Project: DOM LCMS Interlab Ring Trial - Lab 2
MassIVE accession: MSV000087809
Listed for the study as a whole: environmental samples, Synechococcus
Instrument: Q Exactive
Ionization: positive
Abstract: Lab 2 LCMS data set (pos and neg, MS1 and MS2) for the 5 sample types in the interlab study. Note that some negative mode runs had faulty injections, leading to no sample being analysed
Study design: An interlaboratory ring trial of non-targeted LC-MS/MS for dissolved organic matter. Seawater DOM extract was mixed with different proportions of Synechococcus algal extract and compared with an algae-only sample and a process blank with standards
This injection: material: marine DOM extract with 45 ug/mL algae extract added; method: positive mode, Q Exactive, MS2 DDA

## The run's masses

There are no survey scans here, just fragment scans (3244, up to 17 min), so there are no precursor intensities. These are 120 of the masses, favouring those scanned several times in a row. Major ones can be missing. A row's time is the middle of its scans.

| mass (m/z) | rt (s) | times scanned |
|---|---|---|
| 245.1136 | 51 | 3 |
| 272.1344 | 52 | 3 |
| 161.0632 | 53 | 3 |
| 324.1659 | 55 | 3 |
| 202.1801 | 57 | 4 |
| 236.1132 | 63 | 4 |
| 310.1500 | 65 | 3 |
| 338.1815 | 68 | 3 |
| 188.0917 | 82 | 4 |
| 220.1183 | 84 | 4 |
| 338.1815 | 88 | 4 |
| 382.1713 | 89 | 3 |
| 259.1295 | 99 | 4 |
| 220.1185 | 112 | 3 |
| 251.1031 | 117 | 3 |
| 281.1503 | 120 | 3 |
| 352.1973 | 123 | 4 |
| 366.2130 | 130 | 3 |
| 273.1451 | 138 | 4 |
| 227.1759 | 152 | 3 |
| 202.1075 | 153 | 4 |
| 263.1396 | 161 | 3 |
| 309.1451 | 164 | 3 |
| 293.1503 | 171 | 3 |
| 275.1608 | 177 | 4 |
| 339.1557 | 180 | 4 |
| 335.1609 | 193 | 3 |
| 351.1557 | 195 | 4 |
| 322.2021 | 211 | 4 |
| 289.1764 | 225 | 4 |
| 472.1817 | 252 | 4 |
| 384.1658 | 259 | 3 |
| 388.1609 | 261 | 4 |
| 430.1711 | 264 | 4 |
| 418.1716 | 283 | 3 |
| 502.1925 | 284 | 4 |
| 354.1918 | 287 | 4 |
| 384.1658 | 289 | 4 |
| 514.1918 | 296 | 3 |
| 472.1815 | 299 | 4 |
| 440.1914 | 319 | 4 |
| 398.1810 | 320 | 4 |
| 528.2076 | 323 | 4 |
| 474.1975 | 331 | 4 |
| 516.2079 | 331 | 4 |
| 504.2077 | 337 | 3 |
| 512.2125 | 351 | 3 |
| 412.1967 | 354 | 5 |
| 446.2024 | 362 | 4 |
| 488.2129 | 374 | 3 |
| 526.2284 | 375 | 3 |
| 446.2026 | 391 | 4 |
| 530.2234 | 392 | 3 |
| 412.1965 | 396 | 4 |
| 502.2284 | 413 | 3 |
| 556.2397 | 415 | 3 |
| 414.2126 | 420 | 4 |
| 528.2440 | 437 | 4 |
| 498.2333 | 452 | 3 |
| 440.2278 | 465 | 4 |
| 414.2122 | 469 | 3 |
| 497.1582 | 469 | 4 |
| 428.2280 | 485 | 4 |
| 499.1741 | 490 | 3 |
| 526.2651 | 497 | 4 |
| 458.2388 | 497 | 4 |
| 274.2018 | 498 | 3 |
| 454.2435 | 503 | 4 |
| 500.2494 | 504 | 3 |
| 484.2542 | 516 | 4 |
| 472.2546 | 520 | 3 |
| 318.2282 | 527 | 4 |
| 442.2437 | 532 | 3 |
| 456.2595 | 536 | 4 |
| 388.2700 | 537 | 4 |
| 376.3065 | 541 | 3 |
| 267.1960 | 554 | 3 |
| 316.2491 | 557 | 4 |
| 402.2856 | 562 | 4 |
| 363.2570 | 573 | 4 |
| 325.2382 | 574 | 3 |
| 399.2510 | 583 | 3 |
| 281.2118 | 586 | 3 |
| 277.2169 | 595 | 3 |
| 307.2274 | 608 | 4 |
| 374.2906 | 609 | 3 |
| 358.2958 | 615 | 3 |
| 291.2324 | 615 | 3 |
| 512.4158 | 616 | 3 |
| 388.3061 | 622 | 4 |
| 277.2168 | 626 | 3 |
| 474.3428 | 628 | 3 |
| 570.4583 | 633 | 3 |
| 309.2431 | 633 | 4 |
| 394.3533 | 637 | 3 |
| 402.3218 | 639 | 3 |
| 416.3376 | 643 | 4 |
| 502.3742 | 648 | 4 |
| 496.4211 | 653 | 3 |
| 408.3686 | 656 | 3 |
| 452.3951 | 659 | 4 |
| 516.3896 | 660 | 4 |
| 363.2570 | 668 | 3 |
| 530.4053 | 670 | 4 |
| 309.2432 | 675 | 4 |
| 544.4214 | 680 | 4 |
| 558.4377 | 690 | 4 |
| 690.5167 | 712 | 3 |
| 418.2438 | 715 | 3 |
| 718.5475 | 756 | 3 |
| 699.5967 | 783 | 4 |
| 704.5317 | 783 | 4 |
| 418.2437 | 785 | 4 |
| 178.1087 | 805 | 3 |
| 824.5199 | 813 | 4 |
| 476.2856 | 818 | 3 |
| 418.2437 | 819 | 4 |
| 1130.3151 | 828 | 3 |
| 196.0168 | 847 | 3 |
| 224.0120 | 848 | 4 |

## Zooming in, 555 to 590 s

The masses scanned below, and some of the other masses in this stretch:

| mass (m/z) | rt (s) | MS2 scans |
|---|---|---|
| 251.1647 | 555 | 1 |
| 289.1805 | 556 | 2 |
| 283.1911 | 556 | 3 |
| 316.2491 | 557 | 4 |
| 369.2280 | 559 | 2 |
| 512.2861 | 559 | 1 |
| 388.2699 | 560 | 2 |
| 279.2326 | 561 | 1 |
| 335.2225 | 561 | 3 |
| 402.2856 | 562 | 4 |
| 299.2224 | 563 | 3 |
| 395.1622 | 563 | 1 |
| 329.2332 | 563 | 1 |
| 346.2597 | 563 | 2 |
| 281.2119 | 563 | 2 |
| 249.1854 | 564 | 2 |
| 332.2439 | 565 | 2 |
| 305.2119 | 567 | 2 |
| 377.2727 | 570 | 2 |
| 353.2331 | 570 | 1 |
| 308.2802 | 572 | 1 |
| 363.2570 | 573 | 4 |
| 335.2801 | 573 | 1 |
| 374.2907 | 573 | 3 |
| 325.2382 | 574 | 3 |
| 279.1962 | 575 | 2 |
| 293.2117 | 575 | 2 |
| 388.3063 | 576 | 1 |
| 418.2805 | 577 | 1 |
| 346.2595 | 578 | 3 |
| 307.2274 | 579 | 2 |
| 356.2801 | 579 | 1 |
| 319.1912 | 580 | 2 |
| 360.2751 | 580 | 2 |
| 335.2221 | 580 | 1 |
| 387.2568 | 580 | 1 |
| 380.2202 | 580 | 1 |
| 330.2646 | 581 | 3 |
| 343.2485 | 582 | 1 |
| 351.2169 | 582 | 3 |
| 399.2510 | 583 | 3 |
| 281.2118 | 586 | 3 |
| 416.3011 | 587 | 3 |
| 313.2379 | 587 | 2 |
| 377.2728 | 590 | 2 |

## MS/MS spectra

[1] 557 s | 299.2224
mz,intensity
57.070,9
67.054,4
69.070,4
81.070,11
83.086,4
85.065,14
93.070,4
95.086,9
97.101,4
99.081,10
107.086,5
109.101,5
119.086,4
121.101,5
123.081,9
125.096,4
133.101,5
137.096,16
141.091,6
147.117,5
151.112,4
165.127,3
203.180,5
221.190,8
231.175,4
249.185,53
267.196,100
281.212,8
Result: Ion C17H31O4+, likely [M+H]+ of C17H30O4; structure open. Confidence 0.99.
Annotated peaks: 57.070 C4H9+; 69.070 C5H9+; 81.070 C6H9+; 85.065 C5H9O+; 93.070 C7H9+; 95.086 C7H11+; 97.101 C7H13+; 99.081 C6H11O+; 107.086 C8H11+; 109.101 C8H13+; 121.101 C9H13+; 133.101 C10H13+; 137.096 C9H13O+; 141.091 C8H13O2+; 147.117 C11H15+; 203.180 C15H23+; 221.190 C15H25O+ (loss of C2H6O3); 249.185 C16H25O2+; 267.196 C16H27O3+ (loss of CH4O); 281.212 C17H29O3+ (loss of H2O)

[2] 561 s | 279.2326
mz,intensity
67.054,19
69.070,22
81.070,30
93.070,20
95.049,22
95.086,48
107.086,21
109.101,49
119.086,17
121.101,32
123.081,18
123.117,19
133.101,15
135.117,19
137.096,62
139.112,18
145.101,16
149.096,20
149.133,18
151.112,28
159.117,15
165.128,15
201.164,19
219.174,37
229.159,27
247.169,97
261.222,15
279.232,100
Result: The ion is C18H31O2+. Confidence 1.00.
Annotated peaks: 67.054 C5H7+; 69.070 C5H9+; 81.070 C6H9+; 93.070 C7H9+; 95.049 C6H7O+; 95.086 C7H11+; 107.086 C8H11+; 109.101 C8H13+; 119.086 C9H11+; 121.101 C9H13+; 123.117 C9H15+; 133.101 C10H13+; 135.117 C10H15+; 137.096 C9H13O+; 139.112 C9H15O+; 145.101 C11H13+; 149.096 C10H13O+; 149.133 C11H17+; 151.112 C10H15O+; 165.128 C11H17O+; 201.164 C15H21+; 219.174 C15H23O+ (loss of C3H8O); 261.222 C18H29O+ (loss of H2O); 279.232 precursor

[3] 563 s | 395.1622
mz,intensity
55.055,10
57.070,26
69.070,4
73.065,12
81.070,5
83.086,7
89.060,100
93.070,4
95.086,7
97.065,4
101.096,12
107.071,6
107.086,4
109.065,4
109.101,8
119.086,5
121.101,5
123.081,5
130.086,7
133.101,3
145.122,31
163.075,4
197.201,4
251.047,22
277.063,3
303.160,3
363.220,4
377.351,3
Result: Ion C20H28O6P+, likely [M+H]+ of C20H27O6P; structure open. This scan alone may not settle the call. Confidence 0.84.
Candidates for C20H27O6P [M+H]+, with the chance of each: CCCCOCCOCCOP(=O)(Oc1ccccc1)Oc1ccccc1 (in silico): 0.16; none of these: 0.84
Annotated peaks: 55.055 C4H7+; 57.070 C4H9+; 73.065 C4H9O+; 81.070 C6H9+; 83.086 C6H11+; 89.060 C4H9O2+; 95.086 C7H11+; 101.096 C6H13O+; 107.071 C4H11O3+; 107.086 C8H11+; 109.101 C8H13+; 119.086 C9H11+; 121.101 C9H13+; 145.122 C8H17O2+; 251.047 C12H12O4P+

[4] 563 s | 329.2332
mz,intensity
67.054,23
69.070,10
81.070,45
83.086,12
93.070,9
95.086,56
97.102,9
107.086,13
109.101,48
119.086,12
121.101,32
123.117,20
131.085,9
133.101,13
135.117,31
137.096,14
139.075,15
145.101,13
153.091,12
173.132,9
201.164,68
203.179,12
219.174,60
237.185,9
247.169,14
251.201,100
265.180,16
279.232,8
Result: Ion C18H33O5+, likely [M+H]+ of C18H32O5; structure open. Confidence 0.90.
Annotated peaks: 67.054 C5H7+; 69.070 C5H9+; 81.070 C6H9+; 83.086 C6H11+; 93.070 C7H9+; 95.086 C7H11+; 97.102 C7H13+; 107.086 C8H11+; 109.101 C8H13+; 119.086 C9H11+; 121.101 C9H13+; 123.117 C9H15+; 131.085 C10H11+; 133.101 C10H13+; 135.117 C10H15+; 137.096 C9H13O+; 139.075 C8H11O2+; 145.101 C11H13+; 153.091 C9H13O2+; 173.132 C13H17+; 201.164 C15H21+; 203.179 C15H23+; 219.174 C15H23O+; 237.185 C15H25O2+ (loss of C3H8O3); 247.169 C16H23O2+; 251.201 C16H27O2+ (loss of C2H6O3); 265.180 C16H25O3+

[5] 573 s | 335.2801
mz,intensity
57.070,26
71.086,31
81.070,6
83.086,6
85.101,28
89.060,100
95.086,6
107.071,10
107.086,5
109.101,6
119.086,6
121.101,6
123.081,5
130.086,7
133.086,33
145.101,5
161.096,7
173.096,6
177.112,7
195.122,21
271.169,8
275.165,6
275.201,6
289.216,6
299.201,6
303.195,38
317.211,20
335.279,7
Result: Ion C18H39O5+, likely [M+H]+ of C18H38O5; structure open. Confidence 0.95.
Candidates for C18H38O5 [M+H]+, with the chance of each: 2-[2-[2-(2-decoxyethoxy)ethoxy]ethoxy]ethanol, CCCCCCCCCCOCCOCCOCCOCCO: 0.16; none of these: 0.84
Annotated peaks: 57.070 C4H9+; 71.086 C5H11+; 81.070 C6H9+; 83.086 C6H11+; 85.101 C6H13+; 95.086 C7H11+; 107.071 C4H11O3+; 107.086 C8H11+; 109.101 C8H13+; 119.086 C9H11+; 121.101 C9H13+; 145.101 C11H13+; 195.122 C8H19O5+; 335.279 precursor

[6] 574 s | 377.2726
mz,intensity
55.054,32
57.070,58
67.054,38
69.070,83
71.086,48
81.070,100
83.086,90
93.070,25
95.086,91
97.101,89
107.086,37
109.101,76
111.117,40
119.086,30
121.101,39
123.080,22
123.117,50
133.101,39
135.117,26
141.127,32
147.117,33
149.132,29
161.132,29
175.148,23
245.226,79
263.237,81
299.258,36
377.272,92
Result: Formula candidates: C20H41O4S+, score 0.90. The first would be C20H40O4S as [M+H]+. Assuming C20H41O4S+: fragments: 299.258 C18H35O3+, 263.237 C18H31O+, 245.226 C18H29+, 175.148 C13H19+, 161.132 C12H17+, 149.132 C11H17+, 147.117 C11H15+, 141.127 C9H17O+, 135.117 C10H15+, 133.101 C10H13+, 123.117 C9H15+, 121.101 C9H13+, 119.086 C9H11+, 111.117 C8H15+, 109.101 C8H13+, 107.086 C8H11+, 97.101 C7H13+, 95.086 C7H11+, 93.070 C7H9+, 83.086 C6H11+, 81.070 C6H9+, 71.086 C5H11+, 69.070 C5H9+, 67.054 C5H7+, 57.070 C4H9+, 55.054 C4H7+.

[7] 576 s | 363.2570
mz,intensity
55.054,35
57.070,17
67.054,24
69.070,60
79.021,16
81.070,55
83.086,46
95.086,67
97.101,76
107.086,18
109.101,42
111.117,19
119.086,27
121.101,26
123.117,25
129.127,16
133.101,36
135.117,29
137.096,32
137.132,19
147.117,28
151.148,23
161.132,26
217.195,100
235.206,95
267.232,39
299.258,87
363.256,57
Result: Formula candidates: C19H39O4S+, score 0.48. Fragments with one fitting formula: 161.132 C12H17+, 151.148 C11H19+, 147.117 C11H15+, 137.132 C10H17+, 135.117 C10H15+, 133.101 C10H13+, 129.127 C8H17O+, 123.117 C9H15+, 121.101 C9H13+, 119.086 C9H11+, 111.117 C8H15+, 109.101 C8H13+, 107.086 C8H11+, 97.101 C7H13+, 95.086 C7H11+, 83.086 C6H11+, 81.070 C6H9+, 69.070 C5H9+, 67.054 C5H7+, 57.070 C4H9+, 55.054 C4H7+.

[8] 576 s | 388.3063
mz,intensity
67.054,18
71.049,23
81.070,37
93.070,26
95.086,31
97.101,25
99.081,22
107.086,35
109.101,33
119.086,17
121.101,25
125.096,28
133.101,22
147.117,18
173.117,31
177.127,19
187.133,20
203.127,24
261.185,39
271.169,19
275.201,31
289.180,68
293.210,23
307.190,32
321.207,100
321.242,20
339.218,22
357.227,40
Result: Ion C21H42NO5+, likely [M+NH4]+ of C21H38O5; structure open. This scan alone may not settle the call. Confidence 0.82.
Annotated peaks: 67.054 C5H7+; 71.049 C4H7O+; 81.070 C6H9+; 93.070 C7H9+; 95.086 C7H11+; 97.101 C7H13+; 99.081 C6H11O+; 107.086 C8H11+; 109.101 C8H13+; 119.086 C9H11+; 121.101 C9H13+; 125.096 C8H13O+; 133.101 C10H13+; 147.117 C11H15+; 173.117 C9H17O3+; 177.127 C12H17O+; 187.133 C10H19O3+; 203.127 C10H19O4+; 275.201 C18H27O2+; 293.210 C18H29O3+; 321.242 C20H33O3+

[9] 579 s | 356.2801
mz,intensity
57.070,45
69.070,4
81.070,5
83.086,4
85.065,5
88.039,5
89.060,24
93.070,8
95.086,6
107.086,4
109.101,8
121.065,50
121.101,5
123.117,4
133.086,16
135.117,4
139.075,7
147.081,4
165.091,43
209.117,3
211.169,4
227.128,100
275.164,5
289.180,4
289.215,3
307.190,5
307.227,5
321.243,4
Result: The ion is C20H38NO4+. Confidence 1.00.
Annotated peaks: 57.070 C4H9+; 69.070 C5H9+; 81.070 C6H9+; 83.086 C6H11+; 85.065 C5H9O+; 93.070 C7H9+; 95.086 C7H11+; 107.086 C8H11+; 109.101 C8H13+; 121.065 C8H9O+; 121.101 C9H13+; 123.117 C9H15+; 139.075 C8H11O2+; 165.091 C10H13O2+; 227.128 C12H19O4+; 307.227 C19H31O3+; 321.243 C20H33O3+ (loss of H2O + NH3)

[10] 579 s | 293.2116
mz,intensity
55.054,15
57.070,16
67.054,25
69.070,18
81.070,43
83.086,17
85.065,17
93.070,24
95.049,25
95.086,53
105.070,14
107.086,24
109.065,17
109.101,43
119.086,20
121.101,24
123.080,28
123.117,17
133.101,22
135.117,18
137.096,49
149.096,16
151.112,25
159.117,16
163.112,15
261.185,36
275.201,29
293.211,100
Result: The ion is C18H29O3+. Confidence 1.00.
Annotated peaks: 55.054 C4H7+; 57.070 C4H9+; 67.054 C5H7+; 69.070 C5H9+; 81.070 C6H9+; 83.086 C6H11+; 85.065 C5H9O+; 93.070 C7H9+; 95.049 C6H7O+; 95.086 C7H11+; 105.070 C8H9+; 107.086 C8H11+; 109.065 C7H9O+; 109.101 C8H13+; 119.086 C9H11+; 121.101 C9H13+; 123.117 C9H15+; 133.101 C10H13+; 135.117 C10H15+; 137.096 C9H13O+; 149.096 C10H13O+; 151.112 C10H15O+; 159.117 C12H15+; 163.112 C11H15O+; 261.185 C17H25O2+ (loss of CH4O); 275.201 C18H27O2+ (loss of H2O); 293.211 precursor

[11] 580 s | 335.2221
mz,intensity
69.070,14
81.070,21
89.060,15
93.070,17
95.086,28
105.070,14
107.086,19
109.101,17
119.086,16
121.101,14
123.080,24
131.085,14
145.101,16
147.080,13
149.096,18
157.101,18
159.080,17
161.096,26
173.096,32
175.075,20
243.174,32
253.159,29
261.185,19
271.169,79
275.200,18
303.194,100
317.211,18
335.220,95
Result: The ion is C20H31O4+. Confidence 1.00.
Annotated peaks: 69.070 C5H9+; 81.070 C6H9+; 93.070 C7H9+; 95.086 C7H11+; 105.070 C8H9+; 107.086 C8H11+; 109.101 C8H13+; 119.086 C9H11+; 121.101 C9H13+; 131.085 C10H11+; 145.101 C11H13+; 147.080 C10H11O+; 149.096 C10H13O+; 157.101 C12H13+; 159.080 C11H11O+; 161.096 C11H13O+; 173.096 C12H13O+; 175.075 C11H11O2+; 243.174 C17H23O+ (loss of C3H8O3); 253.159 C18H21O+; 261.185 C17H25O2+ (loss of C3H6O2); 271.169 C18H23O2+; 275.200 C18H27O2+ (loss of C2H4O2); 303.194 C19H27O3+ (loss of CH4O); 317.211 C20H29O3+ (loss of H2O); 335.220 precursor

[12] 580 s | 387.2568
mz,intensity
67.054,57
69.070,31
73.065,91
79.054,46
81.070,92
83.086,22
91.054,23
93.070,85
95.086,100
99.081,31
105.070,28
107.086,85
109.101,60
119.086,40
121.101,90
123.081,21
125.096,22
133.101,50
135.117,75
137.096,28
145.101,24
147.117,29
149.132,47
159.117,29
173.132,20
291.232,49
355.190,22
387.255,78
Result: Formula candidates: C21H39O4S+, score 0.51. The first would be C21H38O4S as [M+H]+. Assuming C21H39O4S+: fragments: 291.232 C19H31O2+, 173.132 C13H17+, 159.117 C12H15+, 149.132 C11H17+, 147.117 C11H15+, 145.101 C11H13+, 137.096 C9H13O+, 135.117 C10H15+, 133.101 C10H13+, 125.096 C8H13O+, 121.101 C9H13+, 119.086 C9H11+, 109.101 C8H13+, 107.086 C8H11+, 105.070 C8H9+, 99.081 C6H11O+, 95.086 C7H11+, 93.070 C7H9+, 91.054 C7H7+, 83.086 C6H11+, 81.070 C6H9+, 79.054 C6H7+, 73.065 C4H9O+, 69.070 C5H9+, 67.054 C5H7+.

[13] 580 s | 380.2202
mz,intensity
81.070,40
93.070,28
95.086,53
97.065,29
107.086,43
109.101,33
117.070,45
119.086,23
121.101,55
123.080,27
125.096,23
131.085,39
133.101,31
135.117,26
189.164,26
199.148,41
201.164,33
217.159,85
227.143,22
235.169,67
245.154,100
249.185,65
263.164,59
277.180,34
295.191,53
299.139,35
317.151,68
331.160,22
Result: Formula candidates: C17H35NO6P+, score 0.14. Fragments with one fitting formula: 135.117 C10H15+, 133.101 C10H13+, 131.085 C10H11+, 125.096 C8H13O+, 121.101 C9H13+, 119.086 C9H11+, 117.070 C9H9+, 109.101 C8H13+, 107.086 C8H11+, 97.065 C6H9O+, 95.086 C7H11+, 93.070 C7H9+, 81.070 C6H9+.

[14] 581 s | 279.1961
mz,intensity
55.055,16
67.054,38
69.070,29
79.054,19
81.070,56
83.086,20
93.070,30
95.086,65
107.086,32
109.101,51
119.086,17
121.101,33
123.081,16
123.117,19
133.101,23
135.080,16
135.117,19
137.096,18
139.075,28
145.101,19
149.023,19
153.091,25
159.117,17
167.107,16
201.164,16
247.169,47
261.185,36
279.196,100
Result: The ion is C17H27O3+. Confidence 1.00.
Annotated peaks: 55.055 C4H7+; 67.054 C5H7+; 69.070 C5H9+; 79.054 C6H7+; 81.070 C6H9+; 83.086 C6H11+; 93.070 C7H9+; 95.086 C7H11+; 107.086 C8H11+; 109.101 C8H13+; 119.086 C9H11+; 121.101 C9H13+; 123.117 C9H15+; 133.101 C10H13+; 135.080 C9H11O+; 135.117 C10H15+; 137.096 C9H13O+; 139.075 C8H11O2+; 145.101 C11H13+; 153.091 C9H13O2+; 159.117 C12H15+; 167.107 C10H15O2+; 201.164 C15H21+ (loss of C2H6O3); 247.169 C16H23O2+ (loss of CH4O); 261.185 C17H25O2+ (loss of H2O); 279.196 precursor

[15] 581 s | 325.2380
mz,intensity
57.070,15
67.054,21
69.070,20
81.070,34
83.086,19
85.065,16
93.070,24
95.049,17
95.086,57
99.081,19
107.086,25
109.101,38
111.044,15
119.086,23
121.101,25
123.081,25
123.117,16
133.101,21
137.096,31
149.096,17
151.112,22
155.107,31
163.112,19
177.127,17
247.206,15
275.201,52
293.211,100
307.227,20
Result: The ion is C19H33O4+. Confidence 1.00.
Annotated peaks: 57.070 C4H9+; 67.054 C5H7+; 69.070 C5H9+; 81.070 C6H9+; 83.086 C6H11+; 85.065 C5H9O+; 93.070 C7H9+; 95.049 C6H7O+; 95.086 C7H11+; 99.081 C6H11O+; 107.086 C8H11+; 109.101 C8H13+; 111.044 C6H7O2+; 119.086 C9H11+; 121.101 C9H13+; 123.117 C9H15+; 133.101 C10H13+; 137.096 C9H13O+; 149.096 C10H13O+; 151.112 C10H15O+; 155.107 C9H15O2+; 163.112 C11H15O+; 177.127 C12H17O+; 247.206 C17H27O+ (loss of C2H6O3); 275.201 C18H27O2+; 293.211 C18H29O3+ (loss of CH4O); 307.227 C19H31O3+ (loss of H2O)

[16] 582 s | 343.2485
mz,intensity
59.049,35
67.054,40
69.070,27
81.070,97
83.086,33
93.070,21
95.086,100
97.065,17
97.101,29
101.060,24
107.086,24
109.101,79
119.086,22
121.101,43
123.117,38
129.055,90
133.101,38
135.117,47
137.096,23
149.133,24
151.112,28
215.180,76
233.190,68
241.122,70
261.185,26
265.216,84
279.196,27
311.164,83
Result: The ion is C19H35O5+. This ion alone may not settle the call. Confidence 0.96.
Annotated peaks: 59.049 C3H7O+; 67.054 C5H7+; 69.070 C5H9+; 81.070 C6H9+; 83.086 C6H11+; 93.070 C7H9+; 95.086 C7H11+; 97.065 C6H9O+; 97.101 C7H13+; 101.060 C5H9O2+; 107.086 C8H11+; 109.101 C8H13+; 119.086 C9H11+; 121.101 C9H13+; 123.117 C9H15+; 129.055 C6H9O3+; 133.101 C10H13+; 135.117 C10H15+; 137.096 C9H13O+; 149.133 C11H17+; 151.112 C10H15O+; 215.180 C16H23+; 233.190 C16H25O+; 261.185 C17H25O2+; 265.216 C17H29O2+ (loss of C2H6O3); 279.196 C17H27O3+

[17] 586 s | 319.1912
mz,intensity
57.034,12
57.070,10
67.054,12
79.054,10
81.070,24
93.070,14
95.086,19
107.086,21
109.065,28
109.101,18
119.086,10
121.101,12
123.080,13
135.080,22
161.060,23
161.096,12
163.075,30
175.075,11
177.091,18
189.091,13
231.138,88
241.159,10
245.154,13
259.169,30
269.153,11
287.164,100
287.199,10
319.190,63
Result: The ion is C19H27O4+. Confidence 1.00.
Annotated peaks: 57.034 C3H5O+; 57.070 C4H9+; 67.054 C5H7+; 79.054 C6H7+; 81.070 C6H9+; 93.070 C7H9+; 95.086 C7H11+; 107.086 C8H11+; 109.065 C7H9O+; 109.101 C8H13+; 119.086 C9H11+; 121.101 C9H13+; 135.080 C9H11O+; 161.060 C10H9O2+; 161.096 C11H13O+; 163.075 C10H11O2+; 175.075 C11H11O2+; 177.091 C11H13O2+; 189.091 C12H13O2+; 231.138 C15H19O2+ (loss of C4H8O2); 241.159 C17H21O+ (loss of C2H6O3); 245.154 C16H21O2+ (loss of C3H6O2); 259.169 C17H23O2+ (loss of C2H4O2); 269.153 C18H21O2+; 287.164 C18H23O3+ (loss of CH4O); 319.190 precursor

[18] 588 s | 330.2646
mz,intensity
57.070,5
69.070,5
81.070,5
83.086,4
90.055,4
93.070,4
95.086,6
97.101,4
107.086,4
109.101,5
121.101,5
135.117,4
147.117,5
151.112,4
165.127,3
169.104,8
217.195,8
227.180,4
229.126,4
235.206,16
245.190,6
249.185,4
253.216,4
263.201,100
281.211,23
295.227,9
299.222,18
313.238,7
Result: Ion C18H36NO4+, likely [M+NH4]+ of C18H32O4; structure open. Confidence 0.97.
Annotated peaks: 57.070 C4H9+; 69.070 C5H9+; 81.070 C6H9+; 83.086 C6H11+; 95.086 C7H11+; 97.101 C7H13+; 107.086 C8H11+; 109.101 C8H13+; 121.101 C9H13+; 135.117 C10H15+; 147.117 C11H15+; 217.195 C16H25+; 227.180 C17H23+; 235.206 C16H27O+; 245.190 C17H25O+; 253.216 C16H29O2+ (loss of C2H7NO2); 263.201 C17H27O2+; 281.211 C17H29O3+; 295.227 C18H31O3+ (loss of H2O + NH3); 299.222 C17H31O4+ (loss of CH5N); 313.238 C18H33O4+ (loss of NH3)

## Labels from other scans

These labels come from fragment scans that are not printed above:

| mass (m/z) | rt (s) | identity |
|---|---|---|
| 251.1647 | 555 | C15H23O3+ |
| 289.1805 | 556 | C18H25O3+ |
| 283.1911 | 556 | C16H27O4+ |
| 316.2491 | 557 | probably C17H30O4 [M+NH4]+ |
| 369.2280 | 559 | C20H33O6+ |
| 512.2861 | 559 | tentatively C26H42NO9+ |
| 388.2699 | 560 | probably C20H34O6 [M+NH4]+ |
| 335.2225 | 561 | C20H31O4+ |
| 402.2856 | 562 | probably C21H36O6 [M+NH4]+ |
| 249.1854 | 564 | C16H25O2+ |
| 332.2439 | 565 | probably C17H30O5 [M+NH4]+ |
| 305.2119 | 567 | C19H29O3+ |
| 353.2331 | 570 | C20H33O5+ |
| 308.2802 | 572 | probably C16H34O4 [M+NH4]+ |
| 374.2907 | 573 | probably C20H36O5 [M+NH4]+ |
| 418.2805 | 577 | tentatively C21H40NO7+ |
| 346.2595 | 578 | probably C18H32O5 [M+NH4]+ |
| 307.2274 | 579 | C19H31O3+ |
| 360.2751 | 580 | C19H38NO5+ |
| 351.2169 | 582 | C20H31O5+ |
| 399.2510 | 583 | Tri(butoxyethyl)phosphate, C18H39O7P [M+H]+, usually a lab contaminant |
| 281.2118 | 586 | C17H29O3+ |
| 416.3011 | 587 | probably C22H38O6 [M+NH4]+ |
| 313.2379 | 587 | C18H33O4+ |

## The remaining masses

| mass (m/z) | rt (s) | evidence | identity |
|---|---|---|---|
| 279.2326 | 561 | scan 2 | C18H31O2+ |
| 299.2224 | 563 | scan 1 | probably C17H30O4 [M+H]+ |
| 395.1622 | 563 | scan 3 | probably C20H27O6P [M+H]+ |
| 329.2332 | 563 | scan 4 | probably C18H32O5 [M+H]+ |
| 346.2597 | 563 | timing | probably [M+NH4]+ of the molecule that gives 329.2332 (C18H32O5) |
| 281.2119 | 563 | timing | probably [M+H-H2O]+ of the molecule that gives 299.2224 (C17H30O4) |
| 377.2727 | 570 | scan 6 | unknown |
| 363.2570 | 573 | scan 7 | unknown |
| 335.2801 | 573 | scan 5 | probably C18H38O5 [M+H]+ |
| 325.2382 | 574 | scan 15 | C19H33O4+ |
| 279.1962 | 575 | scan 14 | C17H27O3+ |
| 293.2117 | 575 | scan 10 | C18H29O3+ |
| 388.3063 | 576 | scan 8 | probably C21H38O5 [M+NH4]+ |
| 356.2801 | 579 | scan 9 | C20H38NO4+ |
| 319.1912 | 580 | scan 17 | C19H27O4+ |
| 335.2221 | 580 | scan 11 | C20H31O4+ |
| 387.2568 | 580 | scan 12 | unknown |
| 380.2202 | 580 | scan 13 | unknown |
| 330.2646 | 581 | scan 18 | probably C18H32O4 [M+NH4]+ |
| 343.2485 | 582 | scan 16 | probably C19H35O5+ |
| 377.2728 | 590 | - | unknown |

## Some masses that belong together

- At 563 s, 2 masses probably come from one molecule, C17H30O4: 299.2224 [M+H]+ and 281.2119 [M+H-H2O]+.
- At 563 s, 2 masses probably come from one molecule, C18H32O5: 329.2332 [M+H]+ and 346.2597 [M+NH4]+.